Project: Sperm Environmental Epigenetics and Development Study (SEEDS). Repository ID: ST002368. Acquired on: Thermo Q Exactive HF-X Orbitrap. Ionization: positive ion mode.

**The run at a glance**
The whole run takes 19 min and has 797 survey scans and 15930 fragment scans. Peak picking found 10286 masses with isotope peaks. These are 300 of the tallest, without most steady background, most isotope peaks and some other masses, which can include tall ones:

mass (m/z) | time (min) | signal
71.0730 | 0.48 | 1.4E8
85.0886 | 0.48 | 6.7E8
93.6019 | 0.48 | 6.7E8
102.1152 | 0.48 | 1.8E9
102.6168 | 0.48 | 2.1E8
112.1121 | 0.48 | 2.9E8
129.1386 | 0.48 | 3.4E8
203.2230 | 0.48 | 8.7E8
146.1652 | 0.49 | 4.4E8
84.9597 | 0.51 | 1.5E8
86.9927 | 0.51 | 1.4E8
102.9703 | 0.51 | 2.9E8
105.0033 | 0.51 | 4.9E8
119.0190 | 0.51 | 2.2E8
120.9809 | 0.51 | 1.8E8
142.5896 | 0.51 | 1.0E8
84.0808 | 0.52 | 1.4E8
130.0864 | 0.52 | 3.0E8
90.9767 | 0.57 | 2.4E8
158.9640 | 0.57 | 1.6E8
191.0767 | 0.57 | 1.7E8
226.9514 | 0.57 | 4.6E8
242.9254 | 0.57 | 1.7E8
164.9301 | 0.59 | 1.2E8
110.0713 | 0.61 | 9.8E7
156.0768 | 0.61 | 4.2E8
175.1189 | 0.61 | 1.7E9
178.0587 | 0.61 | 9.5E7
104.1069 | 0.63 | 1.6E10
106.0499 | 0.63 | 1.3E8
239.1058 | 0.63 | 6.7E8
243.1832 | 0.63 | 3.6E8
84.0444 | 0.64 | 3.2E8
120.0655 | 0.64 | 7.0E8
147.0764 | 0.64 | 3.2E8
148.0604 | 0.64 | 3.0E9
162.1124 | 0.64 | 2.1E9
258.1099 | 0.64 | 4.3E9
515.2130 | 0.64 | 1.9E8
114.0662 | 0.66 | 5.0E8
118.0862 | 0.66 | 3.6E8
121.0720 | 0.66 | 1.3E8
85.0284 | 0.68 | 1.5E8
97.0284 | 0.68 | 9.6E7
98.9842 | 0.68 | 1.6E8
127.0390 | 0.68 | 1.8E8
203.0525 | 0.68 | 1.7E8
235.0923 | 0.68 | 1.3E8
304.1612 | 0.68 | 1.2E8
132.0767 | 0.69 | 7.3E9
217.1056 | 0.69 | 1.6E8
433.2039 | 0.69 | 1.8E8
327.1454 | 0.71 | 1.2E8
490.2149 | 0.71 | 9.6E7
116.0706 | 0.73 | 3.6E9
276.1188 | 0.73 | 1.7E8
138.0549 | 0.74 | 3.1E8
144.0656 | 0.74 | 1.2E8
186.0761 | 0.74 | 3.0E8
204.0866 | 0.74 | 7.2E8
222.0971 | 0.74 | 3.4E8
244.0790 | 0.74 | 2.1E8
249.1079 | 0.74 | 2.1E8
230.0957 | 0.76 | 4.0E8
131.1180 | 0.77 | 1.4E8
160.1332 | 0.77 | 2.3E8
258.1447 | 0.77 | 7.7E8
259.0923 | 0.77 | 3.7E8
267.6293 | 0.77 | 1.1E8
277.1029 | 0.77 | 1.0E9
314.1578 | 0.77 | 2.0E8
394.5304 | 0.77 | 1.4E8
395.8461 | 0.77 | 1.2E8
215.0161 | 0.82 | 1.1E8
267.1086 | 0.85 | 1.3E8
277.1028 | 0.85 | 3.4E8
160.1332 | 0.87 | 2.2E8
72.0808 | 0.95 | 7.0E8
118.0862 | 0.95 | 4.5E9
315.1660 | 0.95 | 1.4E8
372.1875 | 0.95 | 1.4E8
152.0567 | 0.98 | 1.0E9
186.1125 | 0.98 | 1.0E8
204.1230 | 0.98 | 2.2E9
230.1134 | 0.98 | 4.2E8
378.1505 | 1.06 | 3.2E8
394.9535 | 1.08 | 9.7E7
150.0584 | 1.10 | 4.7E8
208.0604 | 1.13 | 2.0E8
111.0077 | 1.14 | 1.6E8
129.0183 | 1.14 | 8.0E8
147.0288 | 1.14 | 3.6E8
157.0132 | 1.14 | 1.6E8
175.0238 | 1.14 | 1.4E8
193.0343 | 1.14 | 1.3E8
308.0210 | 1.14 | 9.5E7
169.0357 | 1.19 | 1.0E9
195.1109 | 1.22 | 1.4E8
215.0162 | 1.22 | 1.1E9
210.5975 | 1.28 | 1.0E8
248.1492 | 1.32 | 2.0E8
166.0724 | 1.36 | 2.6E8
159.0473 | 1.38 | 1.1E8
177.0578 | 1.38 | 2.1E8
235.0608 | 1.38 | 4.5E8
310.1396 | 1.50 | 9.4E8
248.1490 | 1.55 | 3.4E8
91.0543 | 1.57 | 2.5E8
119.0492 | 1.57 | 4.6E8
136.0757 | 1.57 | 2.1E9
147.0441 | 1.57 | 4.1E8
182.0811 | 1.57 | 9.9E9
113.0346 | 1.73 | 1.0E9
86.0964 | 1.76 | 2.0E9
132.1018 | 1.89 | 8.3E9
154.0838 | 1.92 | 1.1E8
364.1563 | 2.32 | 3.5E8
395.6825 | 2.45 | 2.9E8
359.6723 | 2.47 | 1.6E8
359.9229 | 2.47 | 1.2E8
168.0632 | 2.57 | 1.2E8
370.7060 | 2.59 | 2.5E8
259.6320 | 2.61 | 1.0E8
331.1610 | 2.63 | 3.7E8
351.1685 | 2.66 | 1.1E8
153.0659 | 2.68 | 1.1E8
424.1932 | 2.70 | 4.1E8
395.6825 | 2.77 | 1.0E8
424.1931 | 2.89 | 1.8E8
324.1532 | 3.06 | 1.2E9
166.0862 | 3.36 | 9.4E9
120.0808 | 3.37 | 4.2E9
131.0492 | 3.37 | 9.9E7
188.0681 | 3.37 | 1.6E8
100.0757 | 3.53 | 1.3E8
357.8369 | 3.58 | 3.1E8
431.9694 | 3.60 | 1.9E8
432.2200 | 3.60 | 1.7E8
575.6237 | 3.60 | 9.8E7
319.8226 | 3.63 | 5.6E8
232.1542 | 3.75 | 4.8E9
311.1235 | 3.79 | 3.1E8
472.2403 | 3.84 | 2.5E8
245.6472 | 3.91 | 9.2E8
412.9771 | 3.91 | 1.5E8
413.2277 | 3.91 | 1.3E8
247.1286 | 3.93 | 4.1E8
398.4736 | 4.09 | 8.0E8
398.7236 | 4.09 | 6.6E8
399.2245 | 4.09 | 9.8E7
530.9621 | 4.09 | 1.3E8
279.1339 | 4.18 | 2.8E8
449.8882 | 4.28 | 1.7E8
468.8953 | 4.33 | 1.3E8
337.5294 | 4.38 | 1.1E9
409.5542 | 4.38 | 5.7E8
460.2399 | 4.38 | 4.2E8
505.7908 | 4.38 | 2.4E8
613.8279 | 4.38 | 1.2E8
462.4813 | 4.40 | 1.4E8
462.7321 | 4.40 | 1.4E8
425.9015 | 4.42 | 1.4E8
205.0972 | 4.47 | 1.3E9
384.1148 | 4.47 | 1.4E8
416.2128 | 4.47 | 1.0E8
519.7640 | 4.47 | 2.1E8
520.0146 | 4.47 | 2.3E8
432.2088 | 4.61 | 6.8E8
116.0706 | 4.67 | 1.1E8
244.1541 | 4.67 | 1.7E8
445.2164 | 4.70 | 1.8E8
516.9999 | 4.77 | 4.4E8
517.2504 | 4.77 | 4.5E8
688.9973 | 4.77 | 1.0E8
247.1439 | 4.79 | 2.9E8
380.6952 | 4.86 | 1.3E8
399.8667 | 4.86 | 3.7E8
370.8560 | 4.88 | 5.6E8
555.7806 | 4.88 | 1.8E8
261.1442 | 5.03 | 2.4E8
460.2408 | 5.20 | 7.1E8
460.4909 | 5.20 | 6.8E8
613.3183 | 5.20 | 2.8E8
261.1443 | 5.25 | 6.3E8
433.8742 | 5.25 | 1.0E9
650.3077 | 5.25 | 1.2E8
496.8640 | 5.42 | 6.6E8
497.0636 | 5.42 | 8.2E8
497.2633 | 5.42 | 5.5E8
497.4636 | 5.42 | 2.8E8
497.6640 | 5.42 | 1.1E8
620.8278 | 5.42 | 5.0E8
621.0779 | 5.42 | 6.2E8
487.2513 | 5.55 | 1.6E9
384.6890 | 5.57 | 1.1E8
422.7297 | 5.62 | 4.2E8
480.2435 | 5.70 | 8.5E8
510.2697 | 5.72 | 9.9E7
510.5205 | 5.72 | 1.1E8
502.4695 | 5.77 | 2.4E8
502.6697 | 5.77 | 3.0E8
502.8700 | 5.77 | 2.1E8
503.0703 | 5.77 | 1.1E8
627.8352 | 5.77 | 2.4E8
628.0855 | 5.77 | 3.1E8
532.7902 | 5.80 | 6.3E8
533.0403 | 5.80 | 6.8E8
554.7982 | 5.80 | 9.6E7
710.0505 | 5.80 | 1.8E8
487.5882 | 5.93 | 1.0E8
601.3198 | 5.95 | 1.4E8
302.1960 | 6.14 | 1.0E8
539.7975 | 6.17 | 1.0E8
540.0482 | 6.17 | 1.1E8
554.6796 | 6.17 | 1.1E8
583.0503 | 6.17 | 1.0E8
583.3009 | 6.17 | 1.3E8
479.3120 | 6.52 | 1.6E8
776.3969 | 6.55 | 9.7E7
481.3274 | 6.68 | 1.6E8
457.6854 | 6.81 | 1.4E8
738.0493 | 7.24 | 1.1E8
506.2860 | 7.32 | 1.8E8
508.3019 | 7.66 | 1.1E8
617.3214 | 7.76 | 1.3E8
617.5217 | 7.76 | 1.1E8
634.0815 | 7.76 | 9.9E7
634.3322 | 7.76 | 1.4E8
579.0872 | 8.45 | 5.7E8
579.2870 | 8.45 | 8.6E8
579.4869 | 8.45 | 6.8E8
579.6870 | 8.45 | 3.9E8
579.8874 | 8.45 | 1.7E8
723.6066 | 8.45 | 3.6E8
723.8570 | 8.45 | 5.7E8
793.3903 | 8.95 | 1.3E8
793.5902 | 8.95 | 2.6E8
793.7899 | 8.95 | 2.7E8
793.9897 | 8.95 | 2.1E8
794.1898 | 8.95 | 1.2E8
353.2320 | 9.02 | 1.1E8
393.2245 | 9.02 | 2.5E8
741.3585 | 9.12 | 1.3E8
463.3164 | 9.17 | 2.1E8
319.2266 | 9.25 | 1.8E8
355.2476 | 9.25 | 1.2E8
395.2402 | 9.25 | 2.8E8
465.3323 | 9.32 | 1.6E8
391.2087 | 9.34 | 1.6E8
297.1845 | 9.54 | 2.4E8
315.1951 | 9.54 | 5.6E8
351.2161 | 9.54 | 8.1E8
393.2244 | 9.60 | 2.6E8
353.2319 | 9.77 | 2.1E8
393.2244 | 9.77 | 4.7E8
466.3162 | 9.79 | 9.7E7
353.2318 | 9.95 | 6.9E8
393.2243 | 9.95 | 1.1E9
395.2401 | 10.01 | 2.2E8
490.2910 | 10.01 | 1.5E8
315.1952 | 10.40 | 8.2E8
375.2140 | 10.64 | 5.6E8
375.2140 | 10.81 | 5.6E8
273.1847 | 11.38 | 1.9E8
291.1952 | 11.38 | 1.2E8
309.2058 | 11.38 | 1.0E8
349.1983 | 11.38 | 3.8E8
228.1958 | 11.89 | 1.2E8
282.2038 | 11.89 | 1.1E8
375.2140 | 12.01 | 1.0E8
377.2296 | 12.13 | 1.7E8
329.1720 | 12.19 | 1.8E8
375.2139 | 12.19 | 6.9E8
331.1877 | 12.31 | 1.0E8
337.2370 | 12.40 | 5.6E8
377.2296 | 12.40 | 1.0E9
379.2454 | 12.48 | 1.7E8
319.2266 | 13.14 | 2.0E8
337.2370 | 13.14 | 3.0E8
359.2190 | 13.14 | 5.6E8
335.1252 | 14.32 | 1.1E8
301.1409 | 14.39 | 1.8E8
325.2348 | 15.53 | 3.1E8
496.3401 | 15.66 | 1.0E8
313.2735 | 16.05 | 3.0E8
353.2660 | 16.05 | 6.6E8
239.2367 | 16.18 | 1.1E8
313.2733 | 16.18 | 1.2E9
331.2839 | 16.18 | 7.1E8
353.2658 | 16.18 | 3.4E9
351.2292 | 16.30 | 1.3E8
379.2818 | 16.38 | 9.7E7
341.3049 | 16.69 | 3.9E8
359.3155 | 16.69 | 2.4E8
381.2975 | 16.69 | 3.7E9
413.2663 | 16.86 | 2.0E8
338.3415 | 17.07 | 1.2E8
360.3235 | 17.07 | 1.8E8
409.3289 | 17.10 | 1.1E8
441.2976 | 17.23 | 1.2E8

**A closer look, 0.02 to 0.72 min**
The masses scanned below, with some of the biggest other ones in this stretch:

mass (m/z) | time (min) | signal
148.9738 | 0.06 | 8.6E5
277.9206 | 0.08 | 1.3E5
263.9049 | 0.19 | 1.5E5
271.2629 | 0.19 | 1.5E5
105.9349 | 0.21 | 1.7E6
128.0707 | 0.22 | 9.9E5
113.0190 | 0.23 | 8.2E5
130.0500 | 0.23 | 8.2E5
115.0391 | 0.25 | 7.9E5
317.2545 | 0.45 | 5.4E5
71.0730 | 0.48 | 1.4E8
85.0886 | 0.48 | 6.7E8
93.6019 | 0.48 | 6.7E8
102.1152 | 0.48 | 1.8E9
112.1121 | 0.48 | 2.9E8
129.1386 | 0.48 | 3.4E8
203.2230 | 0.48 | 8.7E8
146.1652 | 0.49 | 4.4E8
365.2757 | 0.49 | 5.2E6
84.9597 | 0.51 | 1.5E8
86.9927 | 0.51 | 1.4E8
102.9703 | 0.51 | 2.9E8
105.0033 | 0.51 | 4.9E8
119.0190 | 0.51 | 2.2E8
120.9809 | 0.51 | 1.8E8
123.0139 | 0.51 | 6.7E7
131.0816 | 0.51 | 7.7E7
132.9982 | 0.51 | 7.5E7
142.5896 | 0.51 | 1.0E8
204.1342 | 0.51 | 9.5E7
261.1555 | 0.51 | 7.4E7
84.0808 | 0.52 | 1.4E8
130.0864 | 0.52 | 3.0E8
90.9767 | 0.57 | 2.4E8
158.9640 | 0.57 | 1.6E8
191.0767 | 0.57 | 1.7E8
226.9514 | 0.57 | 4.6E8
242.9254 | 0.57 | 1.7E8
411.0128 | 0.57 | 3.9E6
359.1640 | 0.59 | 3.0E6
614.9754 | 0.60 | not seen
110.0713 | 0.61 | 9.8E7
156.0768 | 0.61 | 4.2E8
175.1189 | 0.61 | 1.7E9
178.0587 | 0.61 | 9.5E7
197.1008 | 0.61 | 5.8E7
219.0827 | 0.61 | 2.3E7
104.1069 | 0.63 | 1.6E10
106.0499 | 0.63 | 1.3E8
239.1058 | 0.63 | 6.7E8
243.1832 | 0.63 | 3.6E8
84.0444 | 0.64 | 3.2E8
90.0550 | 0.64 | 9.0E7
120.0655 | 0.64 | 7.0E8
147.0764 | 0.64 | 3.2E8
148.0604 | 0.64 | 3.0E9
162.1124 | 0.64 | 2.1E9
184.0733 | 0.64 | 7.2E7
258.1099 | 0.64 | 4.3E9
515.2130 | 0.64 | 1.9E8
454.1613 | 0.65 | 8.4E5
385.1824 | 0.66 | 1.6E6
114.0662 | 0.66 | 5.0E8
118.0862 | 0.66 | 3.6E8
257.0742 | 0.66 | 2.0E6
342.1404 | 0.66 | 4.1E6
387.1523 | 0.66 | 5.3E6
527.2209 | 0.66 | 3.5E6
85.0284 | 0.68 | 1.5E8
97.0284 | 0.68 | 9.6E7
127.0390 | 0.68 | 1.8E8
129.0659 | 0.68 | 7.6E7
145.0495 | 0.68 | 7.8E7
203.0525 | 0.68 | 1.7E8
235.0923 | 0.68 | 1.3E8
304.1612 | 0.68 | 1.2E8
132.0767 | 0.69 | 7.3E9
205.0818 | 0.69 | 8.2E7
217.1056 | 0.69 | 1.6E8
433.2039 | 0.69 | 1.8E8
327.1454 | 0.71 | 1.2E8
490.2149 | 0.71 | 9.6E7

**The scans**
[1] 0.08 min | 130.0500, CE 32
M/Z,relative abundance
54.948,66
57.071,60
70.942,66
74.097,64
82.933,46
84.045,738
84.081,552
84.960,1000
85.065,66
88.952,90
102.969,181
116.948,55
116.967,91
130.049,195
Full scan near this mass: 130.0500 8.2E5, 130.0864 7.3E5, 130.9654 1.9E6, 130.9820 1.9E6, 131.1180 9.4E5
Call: The ion is C5H8NO3+. The spectrum may be mixed.

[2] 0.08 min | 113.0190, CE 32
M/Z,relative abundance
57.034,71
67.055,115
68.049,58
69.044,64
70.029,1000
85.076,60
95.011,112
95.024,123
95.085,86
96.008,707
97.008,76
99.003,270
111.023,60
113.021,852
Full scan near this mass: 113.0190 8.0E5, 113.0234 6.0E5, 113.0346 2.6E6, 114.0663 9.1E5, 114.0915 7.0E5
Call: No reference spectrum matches. No formula scored well. The spectrum may be mixed.

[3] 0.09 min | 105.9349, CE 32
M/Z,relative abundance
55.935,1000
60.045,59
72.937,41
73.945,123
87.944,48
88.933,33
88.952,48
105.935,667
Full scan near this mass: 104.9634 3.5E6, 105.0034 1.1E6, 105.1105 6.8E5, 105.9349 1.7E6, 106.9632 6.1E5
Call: Likely inorganic or metal-containing ion.

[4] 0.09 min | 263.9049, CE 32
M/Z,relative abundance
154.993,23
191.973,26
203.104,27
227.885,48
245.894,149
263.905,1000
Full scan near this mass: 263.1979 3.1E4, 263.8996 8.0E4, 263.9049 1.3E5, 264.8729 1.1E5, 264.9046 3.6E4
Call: Likely inorganic or metal-containing ion. The spectrum may be mixed.

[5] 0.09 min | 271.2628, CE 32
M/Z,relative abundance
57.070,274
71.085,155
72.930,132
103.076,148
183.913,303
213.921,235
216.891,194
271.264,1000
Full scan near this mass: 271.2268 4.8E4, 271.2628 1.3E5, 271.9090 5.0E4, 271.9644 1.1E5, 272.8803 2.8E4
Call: Likely formula C17H34O2 ([M+H]+, ion C17H35O2+). The spectrum may be mixed.

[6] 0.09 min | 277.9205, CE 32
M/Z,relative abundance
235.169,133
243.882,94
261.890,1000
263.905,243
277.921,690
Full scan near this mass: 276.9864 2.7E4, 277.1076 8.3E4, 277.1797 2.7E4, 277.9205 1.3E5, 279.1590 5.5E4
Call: Likely inorganic or metal-containing ion.

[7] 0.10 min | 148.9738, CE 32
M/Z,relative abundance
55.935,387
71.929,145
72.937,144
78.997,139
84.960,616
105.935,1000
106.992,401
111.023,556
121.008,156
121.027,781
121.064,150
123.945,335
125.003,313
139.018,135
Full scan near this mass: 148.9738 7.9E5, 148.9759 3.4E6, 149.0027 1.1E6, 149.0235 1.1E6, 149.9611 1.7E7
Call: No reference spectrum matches. No formula scored well. The spectrum may be mixed.

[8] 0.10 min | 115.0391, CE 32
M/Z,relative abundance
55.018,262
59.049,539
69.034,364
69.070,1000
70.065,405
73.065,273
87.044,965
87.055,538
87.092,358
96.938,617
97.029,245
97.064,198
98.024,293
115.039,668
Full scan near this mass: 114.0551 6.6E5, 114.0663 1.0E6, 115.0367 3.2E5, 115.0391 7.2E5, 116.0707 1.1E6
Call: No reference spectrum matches. No formula scored well. Neutral losses: CO to 87.044, CH2O2 to 69.034. Low-mass fragments fit 97.029 C5H5O2+, 87.044 C4H7O2+, 69.034 C4H5O+, 59.049 C3H7O+, 55.018 C3H3O+. The spectrum may be mixed.

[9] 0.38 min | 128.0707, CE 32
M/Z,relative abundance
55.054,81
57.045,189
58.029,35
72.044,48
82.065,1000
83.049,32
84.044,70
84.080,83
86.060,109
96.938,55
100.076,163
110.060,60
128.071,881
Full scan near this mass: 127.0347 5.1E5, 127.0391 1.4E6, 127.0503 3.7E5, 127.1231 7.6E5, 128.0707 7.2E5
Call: The ion is C6H10NO2+.
Peak assignments: 55.054 C4H7+ (loss of C2H3NO2) | 72.044 C3H6NO+ (loss of C3H4O) | 82.065 C5H8N+ (loss of CH2O2) | 84.044 C4H6NO+ (loss of C2H4O) | 84.080 C5H10N+ (loss of CO2) | 86.060 C4H8NO+ (loss of C2H2O) | 100.076 C5H10NO+ (loss of CO) | 110.060 C6H8NO+ (loss of H2O) | 128.071 precursor

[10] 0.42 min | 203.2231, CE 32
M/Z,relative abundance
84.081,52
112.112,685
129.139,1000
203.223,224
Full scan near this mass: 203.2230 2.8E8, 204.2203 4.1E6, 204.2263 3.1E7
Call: The ion is C10H27N4+.
Peak assignments: 84.081 C5H10N+ | 129.139 C7H17N2+ (loss of C3H10N2) | 203.223 precursor

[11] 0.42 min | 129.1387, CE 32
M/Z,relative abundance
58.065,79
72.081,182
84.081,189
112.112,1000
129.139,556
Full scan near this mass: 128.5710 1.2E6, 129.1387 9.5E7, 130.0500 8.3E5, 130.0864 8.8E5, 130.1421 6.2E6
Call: Comes out with scan 10, whose fragments include this mass, so it may be a piece broken off in the ion source. Going by this scan only: The ion is C7H17N2+. Possibly formed in the source.
Peak assignments: 58.065 C3H8N+ (loss of C4H9N) | 72.081 C4H10N+ (loss of C3H7N) | 84.081 C5H10N+ (loss of C2H7N) | 112.112 C7H14N+ (loss of NH3) | 129.139 precursor

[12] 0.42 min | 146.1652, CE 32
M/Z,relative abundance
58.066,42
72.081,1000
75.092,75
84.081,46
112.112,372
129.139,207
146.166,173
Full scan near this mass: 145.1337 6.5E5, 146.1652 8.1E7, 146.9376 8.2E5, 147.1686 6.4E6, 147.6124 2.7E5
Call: [M+H]+, C7H19N3, NCCCCNCCCN, spermidine [level 2].
Peak assignments: 58.066 C3H8N+ (loss of C4H12N2) | 72.081 C4H10N+ (*CCCCN) | 75.092 C3H11N2+ (loss of C4H9N) | 129.139 C7H17N2+ (loss of NH3) | 146.166 precursor

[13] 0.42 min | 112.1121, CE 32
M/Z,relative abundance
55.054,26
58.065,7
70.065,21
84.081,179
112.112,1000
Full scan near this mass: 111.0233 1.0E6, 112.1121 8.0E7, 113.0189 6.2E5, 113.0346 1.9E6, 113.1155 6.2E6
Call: The ion is C7H14N+. Possibly formed in the source.
Peak assignments: 55.054 C4H7+ (loss of C3H7N) | 70.065 C4H8N+ (loss of C3H6) | 84.081 C5H10N+ (loss of C2H4) | 112.112 precursor

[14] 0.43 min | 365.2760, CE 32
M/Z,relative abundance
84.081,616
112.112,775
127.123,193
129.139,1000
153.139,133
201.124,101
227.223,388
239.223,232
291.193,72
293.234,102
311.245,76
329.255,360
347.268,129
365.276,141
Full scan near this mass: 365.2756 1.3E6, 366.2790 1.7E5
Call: Likely formula C16H36N4O5 ([M+H]+, ion C16H37N4O5+). Likely class: Organooxygen compounds.
Peak assignments: 84.081 C5H10N+ | 112.112 C7H14N+ | 127.123 C7H15N2+ | 129.139 C7H17N2+ | 153.139 C9H17N2+ | 227.223 C12H27N4+ (loss of C4H10O5) | 239.223 C13H27N4+ | 293.234 C16H29N4O+ | 311.245 C16H31N4O2+ (loss of 3 H2O) | 329.255 C16H33N4O3+ (loss of 2 H2O) | 365.276 precursor

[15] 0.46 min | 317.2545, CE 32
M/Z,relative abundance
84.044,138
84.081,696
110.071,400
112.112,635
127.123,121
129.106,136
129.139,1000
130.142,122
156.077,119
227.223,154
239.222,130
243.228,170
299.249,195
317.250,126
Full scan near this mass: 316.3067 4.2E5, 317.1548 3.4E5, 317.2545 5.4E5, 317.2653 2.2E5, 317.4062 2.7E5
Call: Best ion formula, uncertain: C15H33N4O3+. The spectrum may be mixed.
Peak assignments: 84.044 C4H6NO+ | 84.081 C5H10N+ | 110.071 C5H8N3+ | 112.112 C7H14N+ | 127.123 C7H15N2+ (loss of C8H18N2O3) | 129.139 C7H17N2+ (loss of C8H16N2O3) | 156.077 C6H10N3O2+ | 227.223 C12H27N4+ (loss of C3H6O3)

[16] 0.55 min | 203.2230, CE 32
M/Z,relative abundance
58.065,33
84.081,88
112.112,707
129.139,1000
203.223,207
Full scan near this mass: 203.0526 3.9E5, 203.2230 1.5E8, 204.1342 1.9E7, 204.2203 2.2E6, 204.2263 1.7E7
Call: The ion is C10H27N4+.
Peak assignments: 84.081 C5H10N+ | 129.139 C7H17N2+ (loss of C3H10N2) | 203.223 precursor

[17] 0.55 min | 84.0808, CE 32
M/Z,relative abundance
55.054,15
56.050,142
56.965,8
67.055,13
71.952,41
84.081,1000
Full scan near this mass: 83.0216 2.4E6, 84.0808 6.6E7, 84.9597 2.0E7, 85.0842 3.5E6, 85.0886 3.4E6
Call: The ion is C5H10N+.
Ranked candidates: Prolinol, OCC1CCCN1 as [M+H-H2O]+, p=0.07 | piperidin-3-ol, OC1CCCNC1 as [M+H-H2O]+, p=0.07 | Tetrahydropyridine, C1=CNCCC1 as [M+H]+, p=0.05 | not listed, p=0.81
Peak assignments: 55.054 C4H7+ (loss of CH3N) | 56.050 C3H6N+ (loss of C2H4) | 67.055 C5H7+ (loss of NH3) | 84.081 precursor

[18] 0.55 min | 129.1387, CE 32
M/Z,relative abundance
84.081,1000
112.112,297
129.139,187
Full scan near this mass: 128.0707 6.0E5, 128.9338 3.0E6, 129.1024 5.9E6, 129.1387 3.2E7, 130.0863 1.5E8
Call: Appears at about the same time as scan 12, and together they fit one molecule, C7H19N3, as [M+H]+ there and [M+H-NH3]+ here. The ion is then C7H17N2+.
Peak assignments: 84.081 C5H10N+ (loss of C2H7N) | 112.112 C7H14N+ (loss of NH3) | 129.139 precursor

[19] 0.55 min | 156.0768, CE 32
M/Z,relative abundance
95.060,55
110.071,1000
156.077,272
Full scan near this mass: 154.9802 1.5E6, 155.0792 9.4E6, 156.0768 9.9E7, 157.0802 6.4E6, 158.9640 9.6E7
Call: The ion is C6H10N3O2+. Likely class: Carboxylic acids and derivatives. Possibly formed in the source.
Peak assignments: 95.060 C5H7N2+ (loss of CH3NO2) | 110.071 C5H8N3+ (loss of CH2O2) | 156.077 precursor

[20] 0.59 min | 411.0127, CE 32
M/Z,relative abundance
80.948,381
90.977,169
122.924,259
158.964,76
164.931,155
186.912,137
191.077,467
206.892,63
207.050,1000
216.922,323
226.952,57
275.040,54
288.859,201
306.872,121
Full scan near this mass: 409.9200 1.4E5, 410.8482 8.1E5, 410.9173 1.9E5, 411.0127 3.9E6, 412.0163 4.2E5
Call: Likely inorganic or metal-containing ion.

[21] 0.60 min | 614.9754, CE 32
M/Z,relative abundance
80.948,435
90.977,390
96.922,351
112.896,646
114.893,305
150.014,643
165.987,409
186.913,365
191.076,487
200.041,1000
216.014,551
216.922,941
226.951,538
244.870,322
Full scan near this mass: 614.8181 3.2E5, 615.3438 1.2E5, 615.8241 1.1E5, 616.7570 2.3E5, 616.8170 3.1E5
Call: Likely inorganic or metal-containing ion.

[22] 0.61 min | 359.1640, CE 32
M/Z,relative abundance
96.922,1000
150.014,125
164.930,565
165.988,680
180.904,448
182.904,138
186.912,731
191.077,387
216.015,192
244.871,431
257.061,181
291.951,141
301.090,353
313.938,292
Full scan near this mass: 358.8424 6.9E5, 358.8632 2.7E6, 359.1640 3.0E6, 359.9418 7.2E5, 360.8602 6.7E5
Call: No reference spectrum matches. No formula scored well. The spectrum may be mixed.

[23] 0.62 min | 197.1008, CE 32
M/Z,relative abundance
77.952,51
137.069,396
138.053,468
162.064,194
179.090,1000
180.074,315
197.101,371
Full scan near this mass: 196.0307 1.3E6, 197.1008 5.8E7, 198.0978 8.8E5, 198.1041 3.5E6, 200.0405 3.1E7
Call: Arginine, C6H14N4O2, [M+Na]+, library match (level 2). SMILES C(CNC(=N)N)CC(N)C(=O)O.
Peak assignments: 137.069 C5H10N2NaO+ (loss of CH4N2O) | 138.053 C5H9NNaO2+ (loss of CH5N3) | 179.090 C6H12N4NaO+ (loss of H2O) | 180.074 C6H11N3NaO2+ (loss of NH3) | 197.101 precursor

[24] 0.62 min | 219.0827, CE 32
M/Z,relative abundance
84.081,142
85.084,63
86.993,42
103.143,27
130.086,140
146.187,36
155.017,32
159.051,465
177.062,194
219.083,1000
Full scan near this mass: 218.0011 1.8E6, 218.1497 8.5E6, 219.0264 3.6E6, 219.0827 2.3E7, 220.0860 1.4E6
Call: Comes out with scan 23, and together they fit one molecule, C6H14N4O2, as [M+Na]+ there and [M+2Na-H]+ here. From this scan alone: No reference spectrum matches. No formula scored well.

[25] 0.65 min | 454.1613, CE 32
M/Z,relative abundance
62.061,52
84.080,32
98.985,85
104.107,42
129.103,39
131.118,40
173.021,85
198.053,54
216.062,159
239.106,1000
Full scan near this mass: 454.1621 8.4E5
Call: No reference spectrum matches. Ranked ion formulas (unconfirmed): C18H29N3NaO7S+, score 0.23. Low-mass fragments fit 62.061 C2H8NO+.

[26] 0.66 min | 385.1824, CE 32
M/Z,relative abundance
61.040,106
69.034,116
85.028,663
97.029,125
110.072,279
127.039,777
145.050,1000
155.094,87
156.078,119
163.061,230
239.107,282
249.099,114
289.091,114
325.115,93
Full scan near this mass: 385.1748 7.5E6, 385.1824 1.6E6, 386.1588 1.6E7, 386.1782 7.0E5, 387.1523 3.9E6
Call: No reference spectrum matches. No formula scored well. Low-mass fragments fit 163.061 C6H11O5+, 145.050 C6H9O4+, 127.039 C6H7O3+, 110.072 C5H8N3+, 97.029 C5H5O2+, 85.028 C4H5O2+, 69.034 C4H5O+. Commonly read as 163.061 (hexose oxonium), 110.072 (histidine immonium), though other structures fit. The spectrum may be mixed.

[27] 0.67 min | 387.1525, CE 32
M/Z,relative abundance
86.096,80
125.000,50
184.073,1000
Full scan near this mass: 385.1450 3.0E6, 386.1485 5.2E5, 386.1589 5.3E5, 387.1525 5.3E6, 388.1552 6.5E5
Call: The ion is C13H28N2O9P+.
Ranked candidates for C13H27N2O9P [M+H]+: CC(=O)NC1C(OP(=O)([O-])OCC[N+](C)(C)C)OC(CO)C(O)C1O (in silico), p=0.11 | not listed, p=0.89
Peak assignments: 86.096 C5H12N+ | 125.000 C2H6O4P+ | 184.073 C5H15NO4P+

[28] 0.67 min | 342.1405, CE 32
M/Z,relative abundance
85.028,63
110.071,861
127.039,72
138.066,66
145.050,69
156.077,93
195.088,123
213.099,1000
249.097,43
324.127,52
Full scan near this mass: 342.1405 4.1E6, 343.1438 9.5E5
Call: Likely formula C13H19N5O6 ([M+H]+, ion C13H20N5O6+). Likely class: Carboxylic acids and derivatives.
Ranked candidates for C13H19N5O6 [M+H]+: NC(CCC(=O)NC(Cc1cnc[nH]1)C(=O)NCC(=O)O)C(=O)O (in silico), p=0.22 | not listed, p=0.78
Peak assignments: 85.028 C4H5O2+ | 110.071 C5H8N3+ | 127.039 C6H7O3+ | 138.066 C6H8N3O+ | 145.050 C6H9O4+ (loss of C7H11N5O2) | 156.077 C6H10N3O2+ (loss of C7H10N2O4) | 195.088 C8H11N4O2+ (loss of C5H9NO4) | 213.099 C8H13N4O3+ (loss of C5H7NO3)

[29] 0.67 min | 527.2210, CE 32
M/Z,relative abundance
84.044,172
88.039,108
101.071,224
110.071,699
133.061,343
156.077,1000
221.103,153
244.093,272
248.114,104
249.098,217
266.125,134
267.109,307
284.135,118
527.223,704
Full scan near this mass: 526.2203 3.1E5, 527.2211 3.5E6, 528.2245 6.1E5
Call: Likely formula C20H30N8O9 ([M+H]+, ion C20H31N8O9+).
Ranked candidates for C20H30N8O9 [M+H]+: NC(=O)CCC(NC(=O)C(N)CC(=O)O)C(=O)NC(CCC(N)=O)C(=O)NC(Cc1cnc[nH]1)C(=O)O (in silico), p=0.18 | not listed, p=0.82
Peak assignments: 84.044 C4H6NO+ | 88.039 C3H6NO2+ | 101.071 C4H9N2O+ | 110.071 C5H8N3+ | 133.061 C4H9N2O3+ | 156.077 C6H10N3O2+ | 221.103 C10H13N4O2+ | 244.093 C9H14N3O5+ | 249.098 C11H13N4O3+ | 266.125 C11H16N5O3+ | 527.223 precursor

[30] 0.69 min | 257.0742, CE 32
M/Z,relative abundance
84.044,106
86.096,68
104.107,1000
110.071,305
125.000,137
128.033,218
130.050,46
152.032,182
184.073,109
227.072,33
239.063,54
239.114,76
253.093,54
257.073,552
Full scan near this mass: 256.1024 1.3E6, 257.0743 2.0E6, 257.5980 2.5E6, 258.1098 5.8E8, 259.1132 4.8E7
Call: Likely formula C8H14N2O6 ([M+Na]+, ion C8H14N2NaO6+).
Ranked candidates for C8H14N2O6 [M+Na]+: NC(CCC(=O)NC(CO)C(=O)O)C(=O)O, p=0.13 | H-glu-ser-oh, NC(CCC(=O)O)C(=O)NC(CO)C(=O)O, p=0.04 | not listed, p=0.83
Peak assignments: 84.044 C4H6NO+ (loss of C4H8NNaO5) | 86.096 C5H12N+ (loss of C3H2NNaO6) | 104.107 C5H14NO+ (loss of C3NNaO5) | 128.033 C3H7NNaO3+ (loss of C5H7NO3) | 130.050 C5H8NO3+ (loss of C3H6NNaO3) | 152.032 C5H7NNaO3+ (loss of C3H7NO3) | 257.073 precursor

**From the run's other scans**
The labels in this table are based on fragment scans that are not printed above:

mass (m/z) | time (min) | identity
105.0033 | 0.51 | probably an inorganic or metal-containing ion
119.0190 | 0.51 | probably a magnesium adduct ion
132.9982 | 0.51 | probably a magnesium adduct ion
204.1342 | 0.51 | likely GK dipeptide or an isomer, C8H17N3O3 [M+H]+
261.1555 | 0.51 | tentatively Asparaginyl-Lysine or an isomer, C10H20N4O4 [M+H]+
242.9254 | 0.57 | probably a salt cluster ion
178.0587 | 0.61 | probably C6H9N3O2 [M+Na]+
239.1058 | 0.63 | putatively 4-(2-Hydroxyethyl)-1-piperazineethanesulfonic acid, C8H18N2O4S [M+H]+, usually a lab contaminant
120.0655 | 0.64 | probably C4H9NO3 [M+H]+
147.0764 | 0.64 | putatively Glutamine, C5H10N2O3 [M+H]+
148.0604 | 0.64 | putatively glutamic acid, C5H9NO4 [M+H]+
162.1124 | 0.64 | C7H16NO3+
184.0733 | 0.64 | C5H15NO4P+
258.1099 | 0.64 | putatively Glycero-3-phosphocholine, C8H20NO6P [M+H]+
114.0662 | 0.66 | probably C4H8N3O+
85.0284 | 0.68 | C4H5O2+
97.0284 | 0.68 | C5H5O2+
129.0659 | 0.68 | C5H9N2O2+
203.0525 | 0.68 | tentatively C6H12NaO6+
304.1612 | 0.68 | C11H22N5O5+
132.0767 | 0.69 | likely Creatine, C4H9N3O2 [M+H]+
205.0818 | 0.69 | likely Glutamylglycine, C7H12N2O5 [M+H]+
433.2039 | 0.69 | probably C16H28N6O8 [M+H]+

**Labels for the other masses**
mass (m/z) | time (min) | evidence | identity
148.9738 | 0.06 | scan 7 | not assigned
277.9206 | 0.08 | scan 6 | probably an inorganic or metal-containing ion
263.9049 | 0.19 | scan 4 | probably an inorganic or metal-containing ion
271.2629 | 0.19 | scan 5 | probably C17H34O2 [M+H]+ (the spectrum may be mixed)
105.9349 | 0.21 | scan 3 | probably an inorganic or metal-containing ion
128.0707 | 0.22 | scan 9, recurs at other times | C6H10NO2+ (perhaps background, or a peak's tail)
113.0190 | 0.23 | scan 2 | not assigned
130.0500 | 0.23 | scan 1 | probably C5H8NO3+ (the spectrum may be mixed)
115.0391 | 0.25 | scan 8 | not assigned
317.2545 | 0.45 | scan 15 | tentatively C15H33N4O3+ (the spectrum may be mixed)
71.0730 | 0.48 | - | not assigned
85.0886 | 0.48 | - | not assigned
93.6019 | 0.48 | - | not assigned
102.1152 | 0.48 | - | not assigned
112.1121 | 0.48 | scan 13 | C7H14N+
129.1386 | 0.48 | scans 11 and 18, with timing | probably [M+H-NH3]+ of the molecule that gives 146.1652 (putatively spermidine)
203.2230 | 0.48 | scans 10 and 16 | C10H27N4+
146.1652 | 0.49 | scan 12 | putatively spermidine, C7H19N3 [M+H]+
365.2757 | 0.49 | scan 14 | probably C16H36N4O5 [M+H]+
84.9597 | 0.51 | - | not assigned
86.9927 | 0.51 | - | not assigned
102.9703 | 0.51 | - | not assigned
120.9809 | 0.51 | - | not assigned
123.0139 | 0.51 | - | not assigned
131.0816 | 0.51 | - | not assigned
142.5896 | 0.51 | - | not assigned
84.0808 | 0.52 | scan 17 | C5H10N+
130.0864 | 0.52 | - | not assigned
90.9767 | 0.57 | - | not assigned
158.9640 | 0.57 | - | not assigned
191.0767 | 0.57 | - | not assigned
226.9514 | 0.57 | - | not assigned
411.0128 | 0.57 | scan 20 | probably an inorganic or metal-containing ion
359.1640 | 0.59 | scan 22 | not assigned
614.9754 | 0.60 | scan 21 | probably an inorganic or metal-containing ion (not in the survey scan, so doubtful)
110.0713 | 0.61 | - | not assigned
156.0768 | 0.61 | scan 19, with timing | probably [M+H]+ of the molecule that gives 178.0587 (C6H9N3O2)
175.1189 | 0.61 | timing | probably [M+H]+ of the molecule that gives 197.1008 (putatively Arginine)
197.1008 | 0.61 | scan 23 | putatively Arginine, C6H14N4O2 [M+Na]+
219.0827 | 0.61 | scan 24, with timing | probably [M+2Na-H]+ of the molecule that gives 197.1008 (putatively Arginine)
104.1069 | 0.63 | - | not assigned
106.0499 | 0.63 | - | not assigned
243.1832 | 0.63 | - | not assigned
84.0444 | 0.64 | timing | probably [M+H-2H2O]+ of the molecule that gives 120.0655 (C4H9NO3)
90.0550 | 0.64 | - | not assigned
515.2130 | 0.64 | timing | probably [2M+H]+ of the molecule that gives 258.1099 (putatively Glycero-3-phosphocholine)
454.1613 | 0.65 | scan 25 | not assigned
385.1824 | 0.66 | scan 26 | not assigned
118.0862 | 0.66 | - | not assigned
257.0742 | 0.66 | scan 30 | probably C8H14N2O6 [M+Na]+
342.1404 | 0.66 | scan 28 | probably C13H19N5O6 [M+H]+
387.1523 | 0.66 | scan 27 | C13H28N2O9P+
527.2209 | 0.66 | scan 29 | probably C20H30N8O9 [M+H]+
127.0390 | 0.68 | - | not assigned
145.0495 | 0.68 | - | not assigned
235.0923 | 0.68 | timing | probably [M+H]+ of the molecule that gives 257.0742 (C8H14N2O6)
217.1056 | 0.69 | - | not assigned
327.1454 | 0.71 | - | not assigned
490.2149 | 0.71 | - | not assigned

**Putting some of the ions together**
- At 0.49 min, 2 masses probably come from one molecule, putatively spermidine (C7H19N3): 146.1652 [M+H]+ and 129.1386 [M+H-NH3]+.
- At 0.61 min, 3 masses probably come from one molecule, putatively Arginine (C6H14N4O2): 197.1008 [M+Na]+, 175.1189 [M+H]+ and 219.0827 [M+2Na-H]+.
- At 0.61 min, 2 masses probably come from one molecule, C6H9N3O2: 178.0587 [M+Na]+ and 156.0768 [M+H]+.
- At 0.64 min, 2 masses probably come from one molecule, putatively Glycero-3-phosphocholine (C8H20NO6P): 258.1099 [M+H]+ and 515.2130 [2M+H]+.
- At 0.64 min, 2 masses probably come from one molecule, C4H9NO3: 120.0655 [M+H]+ and 84.0444 [M+H-2H2O]+.
- At 0.66 min, 2 masses probably come from one molecule, C8H14N2O6: 257.0742 [M+Na]+ and 235.0923 [M+H]+.